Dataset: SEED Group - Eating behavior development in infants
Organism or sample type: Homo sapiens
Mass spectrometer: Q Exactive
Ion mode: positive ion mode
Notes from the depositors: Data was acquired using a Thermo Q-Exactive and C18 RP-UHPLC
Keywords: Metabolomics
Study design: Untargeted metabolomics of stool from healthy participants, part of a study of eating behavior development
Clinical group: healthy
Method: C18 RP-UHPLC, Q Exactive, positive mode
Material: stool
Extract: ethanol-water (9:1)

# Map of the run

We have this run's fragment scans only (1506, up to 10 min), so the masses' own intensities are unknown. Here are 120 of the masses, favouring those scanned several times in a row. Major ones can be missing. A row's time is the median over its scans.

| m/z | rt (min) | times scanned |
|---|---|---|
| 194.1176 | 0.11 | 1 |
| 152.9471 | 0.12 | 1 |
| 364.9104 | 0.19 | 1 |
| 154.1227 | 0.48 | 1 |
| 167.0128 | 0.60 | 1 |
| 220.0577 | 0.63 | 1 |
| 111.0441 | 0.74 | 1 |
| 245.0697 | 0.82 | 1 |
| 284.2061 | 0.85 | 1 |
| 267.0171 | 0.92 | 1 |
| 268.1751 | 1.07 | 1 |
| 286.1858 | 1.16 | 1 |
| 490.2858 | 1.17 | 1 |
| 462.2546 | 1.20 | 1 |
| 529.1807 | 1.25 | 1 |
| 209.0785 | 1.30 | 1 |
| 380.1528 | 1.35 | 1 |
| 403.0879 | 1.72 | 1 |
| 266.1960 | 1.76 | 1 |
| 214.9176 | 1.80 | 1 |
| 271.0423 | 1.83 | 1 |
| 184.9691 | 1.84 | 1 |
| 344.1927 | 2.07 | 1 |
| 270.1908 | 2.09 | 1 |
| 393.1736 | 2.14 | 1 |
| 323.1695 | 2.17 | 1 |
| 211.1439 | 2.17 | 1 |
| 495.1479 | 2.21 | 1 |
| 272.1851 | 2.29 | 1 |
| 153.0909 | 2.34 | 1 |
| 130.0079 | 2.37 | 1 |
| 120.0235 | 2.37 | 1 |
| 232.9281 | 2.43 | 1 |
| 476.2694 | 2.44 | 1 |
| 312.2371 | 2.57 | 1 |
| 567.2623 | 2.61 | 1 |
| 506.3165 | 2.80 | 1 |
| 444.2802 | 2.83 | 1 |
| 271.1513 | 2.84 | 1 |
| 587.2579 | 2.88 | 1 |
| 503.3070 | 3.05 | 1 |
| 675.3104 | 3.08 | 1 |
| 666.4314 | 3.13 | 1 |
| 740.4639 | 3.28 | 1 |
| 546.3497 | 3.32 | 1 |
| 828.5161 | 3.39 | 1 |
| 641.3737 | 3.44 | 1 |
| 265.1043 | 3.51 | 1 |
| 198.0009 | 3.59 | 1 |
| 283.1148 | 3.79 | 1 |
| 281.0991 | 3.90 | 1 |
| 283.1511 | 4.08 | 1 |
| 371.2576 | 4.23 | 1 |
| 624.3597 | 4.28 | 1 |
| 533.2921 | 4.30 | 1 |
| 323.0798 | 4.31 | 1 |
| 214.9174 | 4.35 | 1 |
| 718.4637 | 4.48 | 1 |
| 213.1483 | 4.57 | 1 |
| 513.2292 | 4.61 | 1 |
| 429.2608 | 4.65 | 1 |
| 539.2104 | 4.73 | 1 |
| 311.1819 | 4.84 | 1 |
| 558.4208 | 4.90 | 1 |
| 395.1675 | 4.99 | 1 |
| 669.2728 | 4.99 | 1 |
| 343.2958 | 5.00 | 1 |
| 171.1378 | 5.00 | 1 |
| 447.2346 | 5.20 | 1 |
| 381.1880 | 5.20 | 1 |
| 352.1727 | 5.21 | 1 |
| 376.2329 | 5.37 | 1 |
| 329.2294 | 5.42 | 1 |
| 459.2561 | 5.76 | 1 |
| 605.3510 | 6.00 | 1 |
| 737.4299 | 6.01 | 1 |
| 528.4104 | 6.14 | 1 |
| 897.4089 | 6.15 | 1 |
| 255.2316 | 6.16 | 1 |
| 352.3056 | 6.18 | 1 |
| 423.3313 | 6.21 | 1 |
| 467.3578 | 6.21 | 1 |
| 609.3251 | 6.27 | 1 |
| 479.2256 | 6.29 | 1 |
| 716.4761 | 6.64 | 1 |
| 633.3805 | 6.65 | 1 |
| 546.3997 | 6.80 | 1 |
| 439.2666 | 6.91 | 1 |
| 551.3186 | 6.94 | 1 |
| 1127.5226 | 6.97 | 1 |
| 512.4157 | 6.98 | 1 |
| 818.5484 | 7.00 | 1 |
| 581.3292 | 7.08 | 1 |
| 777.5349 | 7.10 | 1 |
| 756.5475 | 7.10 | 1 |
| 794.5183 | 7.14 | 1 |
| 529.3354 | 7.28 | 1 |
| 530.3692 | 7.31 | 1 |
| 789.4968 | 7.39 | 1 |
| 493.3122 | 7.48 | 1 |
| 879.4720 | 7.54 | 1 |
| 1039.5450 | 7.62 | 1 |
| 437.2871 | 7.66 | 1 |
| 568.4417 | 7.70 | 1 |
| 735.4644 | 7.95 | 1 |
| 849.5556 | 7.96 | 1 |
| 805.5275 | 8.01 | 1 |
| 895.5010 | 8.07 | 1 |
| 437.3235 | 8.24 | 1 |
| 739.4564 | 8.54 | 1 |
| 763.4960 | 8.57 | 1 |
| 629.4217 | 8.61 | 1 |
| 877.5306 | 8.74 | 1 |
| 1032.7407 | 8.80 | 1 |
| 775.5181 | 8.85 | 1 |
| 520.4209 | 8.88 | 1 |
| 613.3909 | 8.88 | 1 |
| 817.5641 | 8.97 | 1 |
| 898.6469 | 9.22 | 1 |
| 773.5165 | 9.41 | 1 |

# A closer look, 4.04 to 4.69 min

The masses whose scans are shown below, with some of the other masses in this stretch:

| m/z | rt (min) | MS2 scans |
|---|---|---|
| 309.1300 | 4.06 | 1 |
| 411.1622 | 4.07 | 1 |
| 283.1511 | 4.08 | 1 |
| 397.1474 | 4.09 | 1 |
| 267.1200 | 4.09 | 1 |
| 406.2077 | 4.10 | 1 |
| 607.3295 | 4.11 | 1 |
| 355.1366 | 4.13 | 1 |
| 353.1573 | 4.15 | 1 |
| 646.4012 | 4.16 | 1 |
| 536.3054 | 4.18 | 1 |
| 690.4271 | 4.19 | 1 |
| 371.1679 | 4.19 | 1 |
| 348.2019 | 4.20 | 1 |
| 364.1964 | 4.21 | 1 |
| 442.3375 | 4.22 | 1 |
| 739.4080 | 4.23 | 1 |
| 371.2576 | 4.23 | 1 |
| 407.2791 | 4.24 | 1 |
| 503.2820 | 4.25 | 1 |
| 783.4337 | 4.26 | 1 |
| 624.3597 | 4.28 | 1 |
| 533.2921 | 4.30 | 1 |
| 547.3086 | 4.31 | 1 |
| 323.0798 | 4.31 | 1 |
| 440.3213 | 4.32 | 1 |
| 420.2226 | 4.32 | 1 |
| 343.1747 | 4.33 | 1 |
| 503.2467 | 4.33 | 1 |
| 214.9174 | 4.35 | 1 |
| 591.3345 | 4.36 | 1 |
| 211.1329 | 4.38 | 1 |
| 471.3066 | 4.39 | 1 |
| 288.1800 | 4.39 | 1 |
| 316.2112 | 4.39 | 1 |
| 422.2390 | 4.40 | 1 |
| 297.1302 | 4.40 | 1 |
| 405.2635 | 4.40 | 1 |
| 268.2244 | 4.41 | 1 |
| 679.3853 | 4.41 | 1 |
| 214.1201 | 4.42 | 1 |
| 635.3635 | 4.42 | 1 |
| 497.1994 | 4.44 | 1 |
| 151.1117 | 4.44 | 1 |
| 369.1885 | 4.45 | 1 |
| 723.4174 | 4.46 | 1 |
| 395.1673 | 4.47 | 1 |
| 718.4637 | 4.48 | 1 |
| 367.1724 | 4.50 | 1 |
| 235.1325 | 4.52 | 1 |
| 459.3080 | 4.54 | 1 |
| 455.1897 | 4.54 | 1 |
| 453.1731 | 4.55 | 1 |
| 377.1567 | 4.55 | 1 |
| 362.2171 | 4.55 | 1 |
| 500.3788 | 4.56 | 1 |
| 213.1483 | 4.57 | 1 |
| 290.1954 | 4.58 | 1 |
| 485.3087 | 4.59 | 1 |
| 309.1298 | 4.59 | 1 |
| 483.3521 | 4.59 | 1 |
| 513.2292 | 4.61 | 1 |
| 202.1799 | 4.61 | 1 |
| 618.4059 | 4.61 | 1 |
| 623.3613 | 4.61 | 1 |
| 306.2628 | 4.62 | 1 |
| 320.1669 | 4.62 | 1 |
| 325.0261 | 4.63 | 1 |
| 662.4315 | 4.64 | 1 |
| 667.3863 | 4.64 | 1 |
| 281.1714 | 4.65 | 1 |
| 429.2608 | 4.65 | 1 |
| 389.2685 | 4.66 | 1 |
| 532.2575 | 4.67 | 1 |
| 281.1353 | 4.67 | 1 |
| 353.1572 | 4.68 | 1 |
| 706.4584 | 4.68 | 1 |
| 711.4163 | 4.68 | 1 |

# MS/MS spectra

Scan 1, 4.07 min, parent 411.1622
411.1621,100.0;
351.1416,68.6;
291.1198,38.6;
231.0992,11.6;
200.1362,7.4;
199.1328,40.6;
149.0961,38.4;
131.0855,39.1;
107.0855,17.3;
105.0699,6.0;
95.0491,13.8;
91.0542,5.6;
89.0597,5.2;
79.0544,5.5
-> C18H28NaO9+; most likely C18H28O9 as [M+Na]+. No structure assigned. (p = 0.97).
Possible structures for C18H28O9 [M+Na]+ (probability):
- CC(=O)OCC(OC(C)=O)C1(C)CCC(C(C)(COC(C)=O)OC(C)=O)O1: 0.09
- CC(=O)OCC(C)C(OC(C)=O)C1OC(OC(C)=O)CC(OC(C)=O)C1C: 0.03
- none of these: 0.88
Peak assignments:
- 79.0544 C6H7+
- 89.0597 C4H9O2+
- 91.0542 C7H7+
- 95.0491 C6H7O+
- 105.0699 C8H9+
- 107.0855 C8H11+
- 131.0855 C10H11+
- 149.0961 C10H13O+
- 199.1328 C11H19O3+
- 231.0992 C12H16NaO3+
- 291.1198 C14H20NaO5+
- 351.1416 C16H24NaO7+
- 411.1621 C18H28NaO9+ (precursor)

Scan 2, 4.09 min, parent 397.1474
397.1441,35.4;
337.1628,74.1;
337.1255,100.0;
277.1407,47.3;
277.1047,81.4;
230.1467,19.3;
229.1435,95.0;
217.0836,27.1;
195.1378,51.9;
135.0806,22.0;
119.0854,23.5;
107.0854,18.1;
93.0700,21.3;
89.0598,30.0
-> Losses from the precursor: C2H4O2 to 337.1255, C6H12O6 to 217.0836. Low-mass fragments fit 135.0806 C9H11O+, 119.0854 C9H11+, 107.0854 C8H11+, 93.0700 C7H9+, 89.0598 C4H9O2+. Often a marker: 89.0598 (polyethylene glycol unit); isomers are possible.

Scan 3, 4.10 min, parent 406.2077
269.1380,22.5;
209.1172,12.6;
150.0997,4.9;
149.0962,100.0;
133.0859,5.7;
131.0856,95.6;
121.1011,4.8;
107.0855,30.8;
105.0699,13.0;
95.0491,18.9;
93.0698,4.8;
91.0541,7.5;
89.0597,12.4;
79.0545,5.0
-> Comes out with scan 1, and the two masses fit one molecule, C18H28O9, as [M+Na]+ there and [M+NH4]+ here. That would make the ion C18H32NO9+.
Possible structures for C18H28O9 [M+NH4]+ (probability):
- CC(=O)OCC(OC(C)=O)C1(C)CCC(C(C)(COC(C)=O)OC(C)=O)O1: 0.11
- none of these: 0.89
Peak assignments:
- 79.0545 C6H7+
- 89.0597 C4H9O2+
- 91.0541 C7H7+
- 93.0698 C7H9+
- 95.0491 C6H7O+
- 105.0699 C8H9+
- 107.0855 C8H11+
- 121.1011 C9H13+
- 131.0856 C10H11+
- 149.0962 C10H13O+
- 209.1172 C12H17O3+
- 269.1380 C14H21O5+

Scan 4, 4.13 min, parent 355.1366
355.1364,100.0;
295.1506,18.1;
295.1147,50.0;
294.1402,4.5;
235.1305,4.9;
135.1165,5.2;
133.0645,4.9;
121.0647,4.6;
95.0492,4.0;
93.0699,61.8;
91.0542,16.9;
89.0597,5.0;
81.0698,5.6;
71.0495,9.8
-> C15H24NaO8+; most likely C15H24O8 as [M+Na]+. No structure assigned. (p = 0.93).
Peak assignments:
- 71.0495 C4H7O+
- 81.0698 C6H9+
- 89.0597 C4H9O2+
- 91.0542 C7H7+
- 93.0699 C7H9+
- 95.0492 C6H7O+
- 121.0647 C8H9O+
- 133.0645 C9H9O+
- 135.1165 C10H15+
- 235.1305 C12H20NaO3+
- 295.1147 C13H20NaO6+
- 355.1364 C15H24NaO8+ (precursor)

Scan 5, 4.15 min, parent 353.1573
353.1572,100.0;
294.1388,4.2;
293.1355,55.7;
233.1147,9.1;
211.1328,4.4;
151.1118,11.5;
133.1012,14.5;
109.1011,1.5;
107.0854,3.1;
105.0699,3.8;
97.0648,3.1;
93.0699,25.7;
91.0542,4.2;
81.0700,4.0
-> C16H26NaO7+; most likely C16H26O7 as [M+Na]+. No structure assigned. (p = 0.95).
Peak assignments:
- 81.0700 C6H9+
- 91.0542 C7H7+
- 93.0699 C7H9+
- 97.0648 C6H9O+
- 105.0699 C8H9+
- 107.0854 C8H11+
- 151.1118 C10H15O+
- 211.1328 C12H19O3+
- 233.1147 C12H18NaO3+
- 293.1355 C14H22NaO5+
- 353.1572 C16H26NaO7+ (precursor)

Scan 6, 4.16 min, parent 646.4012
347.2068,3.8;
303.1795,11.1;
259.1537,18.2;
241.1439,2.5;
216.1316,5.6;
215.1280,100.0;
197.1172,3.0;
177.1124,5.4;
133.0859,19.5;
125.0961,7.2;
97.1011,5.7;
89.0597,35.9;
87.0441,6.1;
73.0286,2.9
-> C29H60NO14+; most likely C29H56O14 as [M+NH4]+. No structure assigned. (p = 0.98).
Possible structures for C29H56O14 [M+NH4]+ (probability):
- O=C(O)CCCCCCCC(=O)OCCOCCOCCOCCOCCOCCOCCOCCOCCOCCO (in silico): 0.16
- none of these: 0.84
Peak assignments:
- 87.0441 C4H7O2+
- 89.0597 C4H9O2+
- 97.1011 C7H13+
- 125.0961 C8H13O+
- 177.1124 C8H17O4+
- 215.1280 C11H19O4+
- 259.1537 C13H23O5+
- 303.1795 C15H27O6+

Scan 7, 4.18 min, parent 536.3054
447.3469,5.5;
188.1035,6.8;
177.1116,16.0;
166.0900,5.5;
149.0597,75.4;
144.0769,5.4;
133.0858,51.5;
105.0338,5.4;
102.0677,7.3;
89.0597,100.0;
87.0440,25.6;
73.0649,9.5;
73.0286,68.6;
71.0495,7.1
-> Formula candidates: C25H46NO11+ 0.66. Top candidate: [M+NH4]+ of C25H42O11. Assuming C25H46NO11+: assigned product ions: 177.1116 C8H17O4+, 149.0597 C9H9O2+, 105.0338 C7H5O+, 89.0597 C4H9O2+, 87.0440 C4H7O2+, 73.0649 C4H9O+, 73.0286 C3H5O2+, 71.0495 C4H7O+.

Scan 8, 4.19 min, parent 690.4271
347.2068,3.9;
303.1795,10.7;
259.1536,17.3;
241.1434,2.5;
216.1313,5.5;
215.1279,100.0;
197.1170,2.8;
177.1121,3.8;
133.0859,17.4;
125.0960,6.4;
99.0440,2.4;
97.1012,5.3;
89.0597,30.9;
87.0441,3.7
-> C31H64NO15+; most likely C31H60O15 as [M+NH4]+. No structure assigned. (p = 0.97).
Possible structures for C31H60O15 [M+NH4]+ (probability):
- O=C(O)CCCCCCCC(=O)OCCOCCOCCOCCOCCOCCOCCOCCOCCOCCOCCO (in silico): 0.20
- none of these: 0.80
Peak assignments:
- 89.0597 C4H9O2+
- 97.1012 C7H13+
- 125.0960 C8H13O+
- 215.1279 C11H19O4+
- 259.1536 C13H23O5+
- 303.1795 C15H27O6+

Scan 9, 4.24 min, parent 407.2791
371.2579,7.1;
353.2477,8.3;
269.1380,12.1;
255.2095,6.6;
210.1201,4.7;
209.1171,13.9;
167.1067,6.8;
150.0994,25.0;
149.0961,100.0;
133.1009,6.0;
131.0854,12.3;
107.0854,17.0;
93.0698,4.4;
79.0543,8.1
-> C24H39O5+; most likely C24H38O5 as [M+H]+. No structure assigned. (p = 0.94). Class: Steroids and steroid derivatives.
Possible structures for C24H38O5 [M+H]+ (probability):
- 3-alpha-7-beta-12-keto, CC(CCC(=O)O)C1CCC2C3C(O)CC4CC(O)CCC4(C)C3CC(=O)C12C: 0.08
- 3alpha,12beta-Dihydroxy-11-oxo-5beta-cholan-24-oic Acid, CC(CCC(=O)O)C1CCC2C3CCC4CC(O)CCC4(C)C3C(=O)C(O)C12C: 0.06
- CC(CCC(=O)O)C1CC(=O)C2C3CCC4CC(O)CCC4(C)C3CC(O)C12C: 0.03
- none of these: 0.83
Peak assignments:
- 79.0543 C6H7+
- 93.0698 C7H9+
- 107.0854 C8H11+
- 131.0854 C10H11+
- 149.0961 C10H13O+
- 167.1067 C10H15O2+
- 209.1171 C12H17O3+
- 269.1380 C14H21O5+
- 353.2477 C24H33O2+
- 371.2579 C24H35O3+

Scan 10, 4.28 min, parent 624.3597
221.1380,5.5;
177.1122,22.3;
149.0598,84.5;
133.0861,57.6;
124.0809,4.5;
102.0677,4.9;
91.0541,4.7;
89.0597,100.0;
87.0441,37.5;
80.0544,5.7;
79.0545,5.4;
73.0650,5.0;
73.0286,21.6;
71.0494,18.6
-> C29H54NO13+; most likely C29H50O13 as [M+NH4]+. No structure assigned. (p = 0.89).
Possible structures for C29H50O13 [M+NH4]+ (probability):
- O=C(OCCOCCOCCOCCOCCOCCOCCOCCOCCOCCOCCO)c1ccccc1 (in silico): 0.21
- none of these: 0.79
Peak assignments:
- 71.0494 C4H7O+
- 73.0286 C3H5O2+
- 73.0650 C4H9O+
- 79.0545 C6H7+
- 87.0441 C4H7O2+
- 89.0597 C4H9O2+
- 91.0541 C7H7+
- 149.0598 C9H9O2+
- 177.1122 C8H17O4+
- 221.1380 C10H21O5+

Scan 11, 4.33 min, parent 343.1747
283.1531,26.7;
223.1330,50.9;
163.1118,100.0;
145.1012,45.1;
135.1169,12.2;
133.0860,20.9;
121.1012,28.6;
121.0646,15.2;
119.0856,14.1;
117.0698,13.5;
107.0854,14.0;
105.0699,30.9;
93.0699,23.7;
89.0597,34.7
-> C17H27O7+; most likely C17H26O7 as [M+H]+. No structure assigned. (p = 0.99).
Peak assignments:
- 89.0597 C4H9O2+
- 93.0699 C7H9+
- 105.0699 C8H9+
- 107.0854 C8H11+
- 117.0698 C9H9+
- 119.0856 C9H11+
- 121.0646 C8H9O+
- 121.1012 C9H13+
- 135.1169 C10H15+
- 145.1012 C11H13+
- 163.1118 C11H15O+
- 223.1330 C13H19O3+
- 283.1531 C15H23O5+

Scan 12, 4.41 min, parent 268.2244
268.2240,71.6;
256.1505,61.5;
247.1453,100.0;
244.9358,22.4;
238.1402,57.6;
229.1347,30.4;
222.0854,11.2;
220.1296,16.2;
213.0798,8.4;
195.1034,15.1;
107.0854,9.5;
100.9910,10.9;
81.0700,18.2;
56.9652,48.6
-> The ion is C14H31NNaO2+. This ion alone may not settle the call. Some main peaks are unassigned, so the spectrum may be mixed.

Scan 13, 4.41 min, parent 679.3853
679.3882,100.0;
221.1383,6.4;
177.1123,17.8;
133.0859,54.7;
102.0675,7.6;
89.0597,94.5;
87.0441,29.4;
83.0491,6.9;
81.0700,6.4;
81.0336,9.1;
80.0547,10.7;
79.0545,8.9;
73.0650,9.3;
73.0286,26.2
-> Ion formula probably C31H60NaO14+. This ion alone may not settle the call. (p = 0.69).
Peak assignments:
- 73.0286 C3H5O2+
- 73.0650 C4H9O+
- 79.0545 C6H7+
- 81.0336 C5H5O+
- 81.0700 C6H9+
- 83.0491 C5H7O+
- 87.0441 C4H7O2+
- 89.0597 C4H9O2+
- 177.1123 C8H17O4+
- 221.1383 C10H21O5+
- 679.3882 C31H60NaO14+ (precursor)

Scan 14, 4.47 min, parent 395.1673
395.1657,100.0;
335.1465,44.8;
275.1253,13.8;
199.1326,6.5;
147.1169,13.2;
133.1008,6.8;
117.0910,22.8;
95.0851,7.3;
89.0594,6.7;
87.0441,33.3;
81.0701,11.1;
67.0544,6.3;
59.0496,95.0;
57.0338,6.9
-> Ion formula probably C18H28NaO8+. (p = 0.83).
Peak assignments:
- 57.0338 C3H5O+
- 59.0496 C3H7O+
- 67.0544 C5H7+
- 81.0701 C6H9+
- 87.0441 C4H7O2+
- 89.0594 C4H9O2+
- 95.0851 C7H11+
- 117.0910 C6H13O2+
- 147.1169 C11H15+
- 199.1326 C11H19O3+
- 275.1253 C14H20NaO4+
- 335.1465 C16H24NaO6+
- 395.1657 C18H28NaO8+ (precursor)

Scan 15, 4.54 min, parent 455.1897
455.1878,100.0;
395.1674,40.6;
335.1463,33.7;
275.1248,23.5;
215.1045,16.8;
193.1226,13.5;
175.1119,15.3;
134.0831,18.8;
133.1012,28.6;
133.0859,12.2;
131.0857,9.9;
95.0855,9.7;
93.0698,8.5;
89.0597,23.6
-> C20H32NaO10+; most likely C20H32O10 as [M+Na]+. No structure assigned. (p = 0.79).
Possible structures for C20H32O10 [M+Na]+ (probability):
- 5,6,7,8-tetraacetyloxydodecanoic acid, CCCCC(OC(C)=O)C(OC(C)=O)C(OC(C)=O)C(CCCC(=O)O)OC(C)=O: 0.20
- none of these: 0.80
Peak assignments:
- 89.0597 C4H9O2+
- 93.0698 C7H9+
- 95.0855 C7H11+
- 131.0857 C10H11+
- 175.1119 C12H15O+
- 193.1226 C12H17O2+
- 215.1045 C12H16NaO2+
- 275.1248 C14H20NaO4+
- 335.1463 C16H24NaO6+
- 395.1674 C18H28NaO8+
- 455.1878 C20H32NaO10+ (precursor)

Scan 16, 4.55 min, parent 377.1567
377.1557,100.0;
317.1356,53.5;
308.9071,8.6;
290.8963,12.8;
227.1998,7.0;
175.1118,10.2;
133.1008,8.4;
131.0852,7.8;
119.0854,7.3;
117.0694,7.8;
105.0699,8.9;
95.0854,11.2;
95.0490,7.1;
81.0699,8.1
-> C18H26NaO7+; most likely C18H26O7 as [M+Na]+. No structure assigned. (p = 0.98).
Possible structures for C18H26O7 [M+Na]+ (probability):
- CC(=O)OCC(OC(C)=O)C(OC(C)=O)C1CC(C)=C(C)CC1C=O: 0.33
- COC(=O)C=CCCCCC1C(OC(C)=O)CC(OC(C)=O)C1C=O: 0.03
- COC(=O)CC=C(C)C(C)C1C=CC(OC(C)=O)C(COC(C)=O)O1: 0.03
- none of these: 0.61
Peak assignments:
- 81.0699 C6H9+
- 95.0490 C6H7O+
- 95.0854 C7H11+
- 105.0699 C8H9+
- 117.0694 C9H9+
- 119.0854 C9H11+
- 131.0852 C10H11+
- 175.1118 C12H15O+
- 317.1356 C16H22NaO5+
- 377.1557 C18H26NaO7+ (precursor)

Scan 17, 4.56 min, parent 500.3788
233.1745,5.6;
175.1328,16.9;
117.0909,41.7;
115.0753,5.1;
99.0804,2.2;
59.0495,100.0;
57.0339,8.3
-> [M+NH4]+ of C24H50O9, probably PPG (8), CC(O)COC(C)COC(C)COC(C)COC(C)COC(C)COC(C)COC(C)CO. (p = 0.72). Class: Organooxygen compounds.
Possible structures for C24H50O9 [M+NH4]+ (probability):
- PPG (8), CC(O)COC(C)COC(C)COC(C)COC(C)COC(C)COC(C)COC(C)CO: 0.72
- CC(O)COC(C)COC(C)COC(C)COCC(C)OCC(C)OCC(C)OCC(C)O: 0.06
- none of these: 0.22
Peak assignments:
- 57.0339 C3H5O+
- 59.0495 C3H7O+
- 115.0753 C6H11O2+
- 117.0909 C6H13O2+
- 175.1328 C9H19O3+
- 233.1745 C12H25O4+

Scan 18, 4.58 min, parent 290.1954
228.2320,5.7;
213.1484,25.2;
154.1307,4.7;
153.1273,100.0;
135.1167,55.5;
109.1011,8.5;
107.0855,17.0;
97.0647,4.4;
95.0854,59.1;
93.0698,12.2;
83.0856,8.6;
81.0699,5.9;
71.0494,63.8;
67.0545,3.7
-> C14H28NO5+; most likely C14H24O5 as [M+NH4]+. No structure assigned. (p = 0.83).
Peak assignments:
- 71.0494 C4H7O+
- 81.0699 C6H9+
- 83.0856 C6H11+
- 93.0698 C7H9+
- 95.0854 C7H11+
- 97.0647 C6H9O+
- 107.0855 C8H11+
- 109.1011 C8H13+
- 135.1167 C10H15+
- 153.1273 C10H17O+
- 213.1484 C12H21O3+

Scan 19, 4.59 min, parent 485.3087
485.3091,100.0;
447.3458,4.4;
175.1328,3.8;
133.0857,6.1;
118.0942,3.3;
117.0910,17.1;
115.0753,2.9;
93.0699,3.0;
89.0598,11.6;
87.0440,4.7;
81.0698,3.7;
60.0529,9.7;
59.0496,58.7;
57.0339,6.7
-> Low-mass fragments fit 117.0910 C6H13O2+, 93.0699 C7H9+, 89.0598 C4H9O2+, 87.0440 C4H7O2+, 81.0698 C6H9+, 59.0496 C3H7O+, 57.0339 C3H5O+. Often a marker: 89.0598 (polyethylene glycol unit); isomers are possible. Formula candidates: C26H45O8+ 0.14.

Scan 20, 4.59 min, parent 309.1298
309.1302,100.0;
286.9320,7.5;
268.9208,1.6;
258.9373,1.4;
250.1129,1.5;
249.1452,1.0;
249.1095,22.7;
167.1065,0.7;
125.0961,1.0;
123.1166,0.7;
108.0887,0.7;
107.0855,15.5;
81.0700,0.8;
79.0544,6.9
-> Ion formula probably C14H22NaO6+. (p = 0.56).
Peak assignments:
- 79.0544 C6H7+
- 107.0855 C8H11+
- 125.0961 C8H13O+
- 249.1095 C12H18NaO4+
- 309.1302 C14H22NaO6+ (precursor)

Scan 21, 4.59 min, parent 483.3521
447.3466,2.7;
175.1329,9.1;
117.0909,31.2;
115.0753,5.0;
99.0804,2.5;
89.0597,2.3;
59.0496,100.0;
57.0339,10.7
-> Comes out with scan 17, and the two masses fit one molecule, C24H50O9, as [M+NH4]+ there and [M+H]+ here. Putatively PPG (8) (C24H50O9, [M+H]+): CC(O)COC(C)COC(C)COC(C)COC(C)COC(C)COC(C)COC(C)CO Stereochemistry is not determined.
Peak assignments:
- 57.0339 C3H5O+
- 59.0496 C3H7O+
- 99.0804 C6H11O+
- 115.0753 C6H11O2+
- 117.0909 C6H13O2+
- 175.1329 C9H19O3+

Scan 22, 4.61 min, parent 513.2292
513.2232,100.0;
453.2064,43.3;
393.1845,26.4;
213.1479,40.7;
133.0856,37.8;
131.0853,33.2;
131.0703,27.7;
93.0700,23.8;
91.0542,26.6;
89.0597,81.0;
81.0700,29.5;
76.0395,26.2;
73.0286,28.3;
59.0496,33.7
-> Low-mass fragments fit 131.0853 C10H11+, 131.0703 C6H11O3+, 93.0700 C7H9+, 91.0542 C7H7+, 89.0597 C4H9O2+, 81.0700 C6H9+, 76.0395 C2H6NO2+, 73.0286 C3H5O2+, 59.0496 C3H7O+. Often a marker: 91.0542 (benzyl or tropylium), 89.0597 (polyethylene glycol unit); isomers are possible.

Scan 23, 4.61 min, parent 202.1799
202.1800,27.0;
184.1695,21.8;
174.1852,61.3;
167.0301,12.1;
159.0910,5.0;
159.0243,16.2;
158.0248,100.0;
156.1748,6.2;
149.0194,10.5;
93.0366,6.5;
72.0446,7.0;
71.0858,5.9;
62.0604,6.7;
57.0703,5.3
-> C11H24NO2+; most likely C11H23NO2 as [M+H]+. No structure assigned. Some main peaks are unassigned, so the spectrum may be mixed.

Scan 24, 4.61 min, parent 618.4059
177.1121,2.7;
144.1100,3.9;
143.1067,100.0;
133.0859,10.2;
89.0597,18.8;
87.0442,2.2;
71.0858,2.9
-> [M+NH4]+ of C28H56O13, probably CCCCCC(=O)OCCOCCOCCOCCOCCOCCOCCOCCOCCOCCOCCO. (p = 0.72).
Possible structures for C28H56O13 [M+NH4]+ (probability):
- CCCCCC(=O)OCCOCCOCCOCCOCCOCCOCCOCCOCCOCCOCCO: 0.72
- CCC(C)(C)C(=O)OCCOCCOCCOCCOCCOCCOCCOCCOCCOCCOCCO: 0.03
- none of these: 0.25
Peak assignments:
- 89.0597 C4H9O2+
- 143.1067 C8H15O2+

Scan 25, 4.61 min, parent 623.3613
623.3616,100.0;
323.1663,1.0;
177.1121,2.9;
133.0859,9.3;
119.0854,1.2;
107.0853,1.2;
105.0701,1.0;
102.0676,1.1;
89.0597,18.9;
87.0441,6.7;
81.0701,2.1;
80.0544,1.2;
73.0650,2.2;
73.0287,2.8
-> Appears at about the same time as scan 24, and the two masses fit one molecule, C28H56O13, as [M+NH4]+ there and [M+Na]+ here. Tentatively CCCCCC(=O)OCCOCCOCCOCCOCCOCCOCCOCCOCCOCCOCCO (C28H56O13, [M+Na]+). This ion alone may not settle the call. (p = 0.67).
Peak assignments:
- 73.0287 C3H5O2+
- 73.0650 C4H9O+
- 81.0701 C6H9+
- 87.0441 C4H7O2+
- 89.0597 C4H9O2+
- 105.0701 C8H9+
- 107.0853 C8H11+
- 119.0854 C9H11+
- 177.1121 C8H17O4+
- 623.3616 C28H56NaO13+ (precursor)

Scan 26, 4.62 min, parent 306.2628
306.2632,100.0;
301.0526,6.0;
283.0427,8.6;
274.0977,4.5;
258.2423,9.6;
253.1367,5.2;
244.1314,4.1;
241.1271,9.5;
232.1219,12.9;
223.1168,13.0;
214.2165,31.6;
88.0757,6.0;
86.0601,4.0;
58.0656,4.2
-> Ion formula probably C16H36NO4+. This scan alone may not settle the call.

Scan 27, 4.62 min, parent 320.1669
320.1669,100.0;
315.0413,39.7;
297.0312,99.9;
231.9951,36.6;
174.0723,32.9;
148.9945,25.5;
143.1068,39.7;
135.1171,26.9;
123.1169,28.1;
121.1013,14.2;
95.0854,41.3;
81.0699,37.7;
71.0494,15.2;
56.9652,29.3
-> Low-mass fragments fit 143.1068 C8H15O2+, 135.1171 C10H15+, 123.1169 C9H15+, 121.1013 C9H13+, 95.0854 C7H11+, 81.0699 C6H9+, 71.0494 C4H7O+.

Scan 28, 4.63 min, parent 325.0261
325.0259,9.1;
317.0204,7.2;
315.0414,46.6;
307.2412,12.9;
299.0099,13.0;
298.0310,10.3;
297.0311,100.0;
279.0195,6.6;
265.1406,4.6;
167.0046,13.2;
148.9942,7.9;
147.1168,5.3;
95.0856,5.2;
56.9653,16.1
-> Losses from the precursor: CO to 297.0311. Low-mass fragments fit 95.0856 C7H11+.

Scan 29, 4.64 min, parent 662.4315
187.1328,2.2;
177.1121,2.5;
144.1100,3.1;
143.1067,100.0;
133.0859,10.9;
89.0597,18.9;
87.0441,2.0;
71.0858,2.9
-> [M+NH4]+ of C30H60O14, probably CCCCCC(=O)OCCOCCOCCOCCOCCOCCOCCOCCOCCOCCOCCOCCO. (p = 0.74). Class: Fatty Acyls.
Possible structures for C30H60O14 [M+NH4]+ (probability):
- CCCCCC(=O)OCCOCCOCCOCCOCCOCCOCCOCCOCCOCCOCCOCCO: 0.74
- none of these: 0.26
Peak assignments:
- 89.0597 C4H9O2+
- 143.1067 C8H15O2+

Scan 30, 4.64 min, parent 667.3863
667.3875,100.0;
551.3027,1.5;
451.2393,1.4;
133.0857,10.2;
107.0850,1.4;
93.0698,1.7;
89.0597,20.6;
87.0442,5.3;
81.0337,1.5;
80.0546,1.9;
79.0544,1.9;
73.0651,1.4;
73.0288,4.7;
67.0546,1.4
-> Comes out with scan 29, and together they fit one molecule, C30H60O14, as [M+NH4]+ there and [M+Na]+ here. Tentatively CCCCCC(=O)OCCOCCOCCOCCOCCOCCOCCOCCOCCOCCOCCOCCO (C30H60O14, [M+Na]+). (p = 0.70). Class: Fatty Acyls. This ion alone may not settle the call.
Peak assignments:
- 67.0546 C5H7+
- 73.0288 C3H5O2+
- 73.0651 C4H9O+
- 79.0544 C6H7+
- 81.0337 C5H5O+
- 87.0442 C4H7O2+
- 89.0597 C4H9O2+
- 93.0698 C7H9+
- 107.0850 C8H11+
- 551.3027 C24H48NaO12+
- 667.3875 C30H60NaO14+ (precursor)

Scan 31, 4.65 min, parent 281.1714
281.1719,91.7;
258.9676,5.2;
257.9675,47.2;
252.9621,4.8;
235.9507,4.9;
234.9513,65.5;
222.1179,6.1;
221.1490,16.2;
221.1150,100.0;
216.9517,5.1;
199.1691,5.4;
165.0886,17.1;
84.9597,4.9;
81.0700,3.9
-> C14H26NaO4+; most likely C14H26O4 as [M+Na]+. No structure assigned.

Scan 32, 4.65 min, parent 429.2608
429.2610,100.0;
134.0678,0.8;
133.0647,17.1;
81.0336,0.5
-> [M+Na]+ of C24H38O5; a weak lead is 3-alpha-7-beta-12-keto, CC(CCC(=O)O)C1CCC2C3C(O)CC4CC(O)CCC4(C)C3CC(=O)C12C or something close to it. This ion alone may not settle the call. (p = 0.68).
Peak assignments:
- 133.0647 C9H9O+
- 429.2610 C24H38NaO5+ (precursor)

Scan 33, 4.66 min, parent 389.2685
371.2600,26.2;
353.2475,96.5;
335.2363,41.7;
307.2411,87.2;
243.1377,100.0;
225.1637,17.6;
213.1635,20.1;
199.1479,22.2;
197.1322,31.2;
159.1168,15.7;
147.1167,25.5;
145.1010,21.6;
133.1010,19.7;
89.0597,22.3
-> [M+H-H2O]+ of C24H38O5, probably 3-alpha-7-beta-12-keto, CC(CCC(=O)O)C1CCC2C3C(O)CC4CC(O)CCC4(C)C3CC(=O)C12C. (p = 0.70). Class: Steroids and steroid derivatives.
Possible structures (probability):
- 3-alpha-7-beta-12-keto, CC(CCC(=O)O)C1CCC2C3C(O)CC4CC(O)CCC4(C)C3CC(=O)C12C as [M+H-H2O]+: 0.70
- 3alpha-Hydroxy-12-oxo-5beta-chol-8(14)-en-24-oic Acid, CC(CCC(=O)O)C1CCC2=C3CCC4CC(O)CCC4(C)C3CC(=O)C21C as [M+H]+: 0.09
- none of these: 0.21
Peak assignments:
- 145.1010 C11H13+
- 147.1167 C11H15+
- 159.1168 C12H15+
- 197.1322 C15H17+
- 199.1479 C15H19+
- 213.1635 C16H21+
- 225.1637 C17H21+
- 243.1377 C16H19O2+
- 307.2411 C23H31+
- 335.2363 C24H31O+
- 353.2475 C24H33O2+

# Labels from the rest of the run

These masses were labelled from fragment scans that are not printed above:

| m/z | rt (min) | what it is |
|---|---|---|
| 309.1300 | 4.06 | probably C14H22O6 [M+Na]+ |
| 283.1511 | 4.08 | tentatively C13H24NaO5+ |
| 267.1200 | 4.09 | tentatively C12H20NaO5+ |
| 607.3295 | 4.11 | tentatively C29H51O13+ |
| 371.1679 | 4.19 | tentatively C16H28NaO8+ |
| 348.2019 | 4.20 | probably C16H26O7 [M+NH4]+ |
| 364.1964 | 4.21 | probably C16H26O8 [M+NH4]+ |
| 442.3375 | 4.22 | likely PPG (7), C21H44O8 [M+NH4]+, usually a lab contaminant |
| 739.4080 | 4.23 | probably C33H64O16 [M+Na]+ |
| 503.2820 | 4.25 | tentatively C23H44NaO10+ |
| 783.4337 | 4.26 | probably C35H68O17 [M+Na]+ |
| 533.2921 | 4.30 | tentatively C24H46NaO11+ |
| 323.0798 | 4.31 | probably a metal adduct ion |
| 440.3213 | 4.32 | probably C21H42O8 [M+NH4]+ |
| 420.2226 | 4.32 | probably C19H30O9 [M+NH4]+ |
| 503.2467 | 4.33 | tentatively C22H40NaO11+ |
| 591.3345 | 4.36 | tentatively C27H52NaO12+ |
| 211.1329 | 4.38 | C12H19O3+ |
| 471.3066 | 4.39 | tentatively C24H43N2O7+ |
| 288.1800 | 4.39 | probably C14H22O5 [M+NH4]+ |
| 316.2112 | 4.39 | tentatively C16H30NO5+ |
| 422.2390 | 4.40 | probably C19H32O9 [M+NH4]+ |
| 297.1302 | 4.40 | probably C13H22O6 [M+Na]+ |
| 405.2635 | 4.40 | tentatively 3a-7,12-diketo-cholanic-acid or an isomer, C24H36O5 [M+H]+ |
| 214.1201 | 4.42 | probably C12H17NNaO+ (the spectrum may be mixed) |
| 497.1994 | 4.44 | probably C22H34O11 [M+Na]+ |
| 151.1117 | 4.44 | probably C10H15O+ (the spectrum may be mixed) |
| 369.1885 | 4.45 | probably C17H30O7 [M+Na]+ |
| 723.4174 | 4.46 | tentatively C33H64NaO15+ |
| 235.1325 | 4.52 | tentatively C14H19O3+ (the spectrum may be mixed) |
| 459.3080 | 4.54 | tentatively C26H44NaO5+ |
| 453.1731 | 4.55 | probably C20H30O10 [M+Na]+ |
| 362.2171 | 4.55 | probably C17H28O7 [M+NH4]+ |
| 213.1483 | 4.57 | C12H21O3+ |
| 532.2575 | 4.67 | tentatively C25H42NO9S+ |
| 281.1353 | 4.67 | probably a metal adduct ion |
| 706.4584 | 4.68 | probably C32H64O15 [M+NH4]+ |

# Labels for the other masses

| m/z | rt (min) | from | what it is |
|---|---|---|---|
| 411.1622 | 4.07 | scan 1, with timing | probably [M+Na]+ of the molecule that gives 406.2077 (C18H28O9) |
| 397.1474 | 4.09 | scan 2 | unassigned |
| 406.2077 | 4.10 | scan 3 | probably C18H28O9 [M+NH4]+ |
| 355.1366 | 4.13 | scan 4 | probably C15H24O8 [M+Na]+ |
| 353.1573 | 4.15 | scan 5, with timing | probably [M+Na]+ of the molecule that gives 348.2019 (C16H26O7) |
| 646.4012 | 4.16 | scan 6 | probably C29H56O14 [M+NH4]+ |
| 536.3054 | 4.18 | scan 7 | unassigned |
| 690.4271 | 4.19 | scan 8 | probably C31H60O15 [M+NH4]+ |
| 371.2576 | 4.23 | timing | probably [M+H-2H2O]+ of the molecule that gives 407.2791 (C24H38O5) |
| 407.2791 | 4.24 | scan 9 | probably C24H38O5 [M+H]+ |
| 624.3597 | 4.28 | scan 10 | probably C29H50O13 [M+NH4]+ |
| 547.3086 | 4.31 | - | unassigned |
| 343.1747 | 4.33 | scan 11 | probably C17H26O7 [M+H]+ |
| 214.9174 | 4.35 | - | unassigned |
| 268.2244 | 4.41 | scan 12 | probably C14H31NNaO2+ (the spectrum may be mixed) |
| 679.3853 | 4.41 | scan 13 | tentatively C31H60NaO14+ |
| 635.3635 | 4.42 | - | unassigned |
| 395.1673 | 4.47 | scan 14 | tentatively C18H28NaO8+ |
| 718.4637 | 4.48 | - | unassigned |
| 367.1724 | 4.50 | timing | probably [M+Na]+ of the molecule that gives 362.2171 (C17H28O7) |
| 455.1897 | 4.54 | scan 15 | probably C20H32O10 [M+Na]+ |
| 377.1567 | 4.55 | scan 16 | probably C18H26O7 [M+Na]+ |
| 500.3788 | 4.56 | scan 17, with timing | probably [M+NH4]+ of the molecule that gives 483.3521 (putatively PPG (8)), usually a lab contaminant |
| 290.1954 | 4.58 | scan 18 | probably C14H24O5 [M+NH4]+ |
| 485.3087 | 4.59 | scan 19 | unassigned |
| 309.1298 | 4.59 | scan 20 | tentatively C14H22NaO6+ |
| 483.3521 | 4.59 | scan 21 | putatively PPG (8), C24H50O9 [M+H]+, usually a lab contaminant |
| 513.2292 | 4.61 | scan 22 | unassigned |
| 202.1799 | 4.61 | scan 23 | probably C11H23NO2 [M+H]+ (the spectrum may be mixed) |
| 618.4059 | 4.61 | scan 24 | likely CCCCCC(=O)OCCOCCOCCOCCOCCOCCOCCOCCOCCOCCOCCO, C28H56O13 [M+NH4]+, usually a lab contaminant |
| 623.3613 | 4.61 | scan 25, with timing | probably [M+Na]+ of the molecule that gives 618.4059 (likely CCCCCC(=O)OCCOCCOCCOCCOCCOCCOCCOCCOCCOCCOCCO), usually a lab contaminant |
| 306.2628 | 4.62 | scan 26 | tentatively C16H36NO4+ |
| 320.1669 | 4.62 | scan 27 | unassigned |
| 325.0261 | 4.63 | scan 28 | unassigned |
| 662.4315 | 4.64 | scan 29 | likely CCCCCC(=O)OCCOCCOCCOCCOCCOCCOCCOCCOCCOCCOCCOCCO, C30H60O14 [M+NH4]+, usually a lab contaminant |
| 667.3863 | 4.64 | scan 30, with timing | probably [M+Na]+ of the molecule that gives 662.4315 (C30H60O14), usually a lab contaminant |
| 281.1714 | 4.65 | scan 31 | probably C14H26O4 [M+Na]+ |
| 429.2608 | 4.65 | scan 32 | tentatively 3-alpha-7-beta-12-keto or an isomer, C24H38O5 [M+Na]+ |
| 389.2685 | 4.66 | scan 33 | likely 3-alpha-7-beta-12-keto, C24H38O5 [M+H-H2O]+ |
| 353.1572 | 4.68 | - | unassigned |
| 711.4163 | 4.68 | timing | probably [M+Na]+ of the molecule that gives 706.4584 (C32H64O15) |

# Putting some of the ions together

- At 4.10 min, 2 masses probably come from one molecule, C18H28O9: 406.2077 [M+NH4]+ and 411.1622 [M+Na]+.
- At 4.20 min, 2 masses probably come from one molecule, C16H26O7: 348.2019 [M+NH4]+ and 353.1573 [M+Na]+.
- At 4.24 min, 2 masses probably come from one molecule, C24H38O5: 407.2791 [M+H]+ and 371.2576 [M+H-2H2O]+.
- At 4.55 min, 2 masses probably come from one molecule, C17H28O7: 362.2171 [M+NH4]+ and 367.1724 [M+Na]+.
- At 4.59 min, 2 masses probably come from one molecule, putatively PPG (8) (C24H50O9), usually a lab contaminant: 483.3521 [M+H]+ and 500.3788 [M+NH4]+.
- At 4.61 min, 2 masses probably come from one molecule, likely CCCCCC(=O)OCCOCCOCCOCCOCCOCCOCCOCCOCCOCCOCCO (C28H56O13), usually a lab contaminant: 618.4059 [M+NH4]+ and 623.3613 [M+Na]+.
- At 4.64 min, 2 masses probably come from one molecule, likely CCCCCC(=O)OCCOCCOCCOCCOCCOCCOCCOCCOCCOCCOCCOCCO (C30H60O14), usually a lab contaminant: 662.4315 [M+NH4]+ and 667.3863 [M+Na]+.
- At 4.68 min, 2 masses probably come from one molecule, C32H64O15: 706.4584 [M+NH4]+ and 711.4163 [M+Na]+.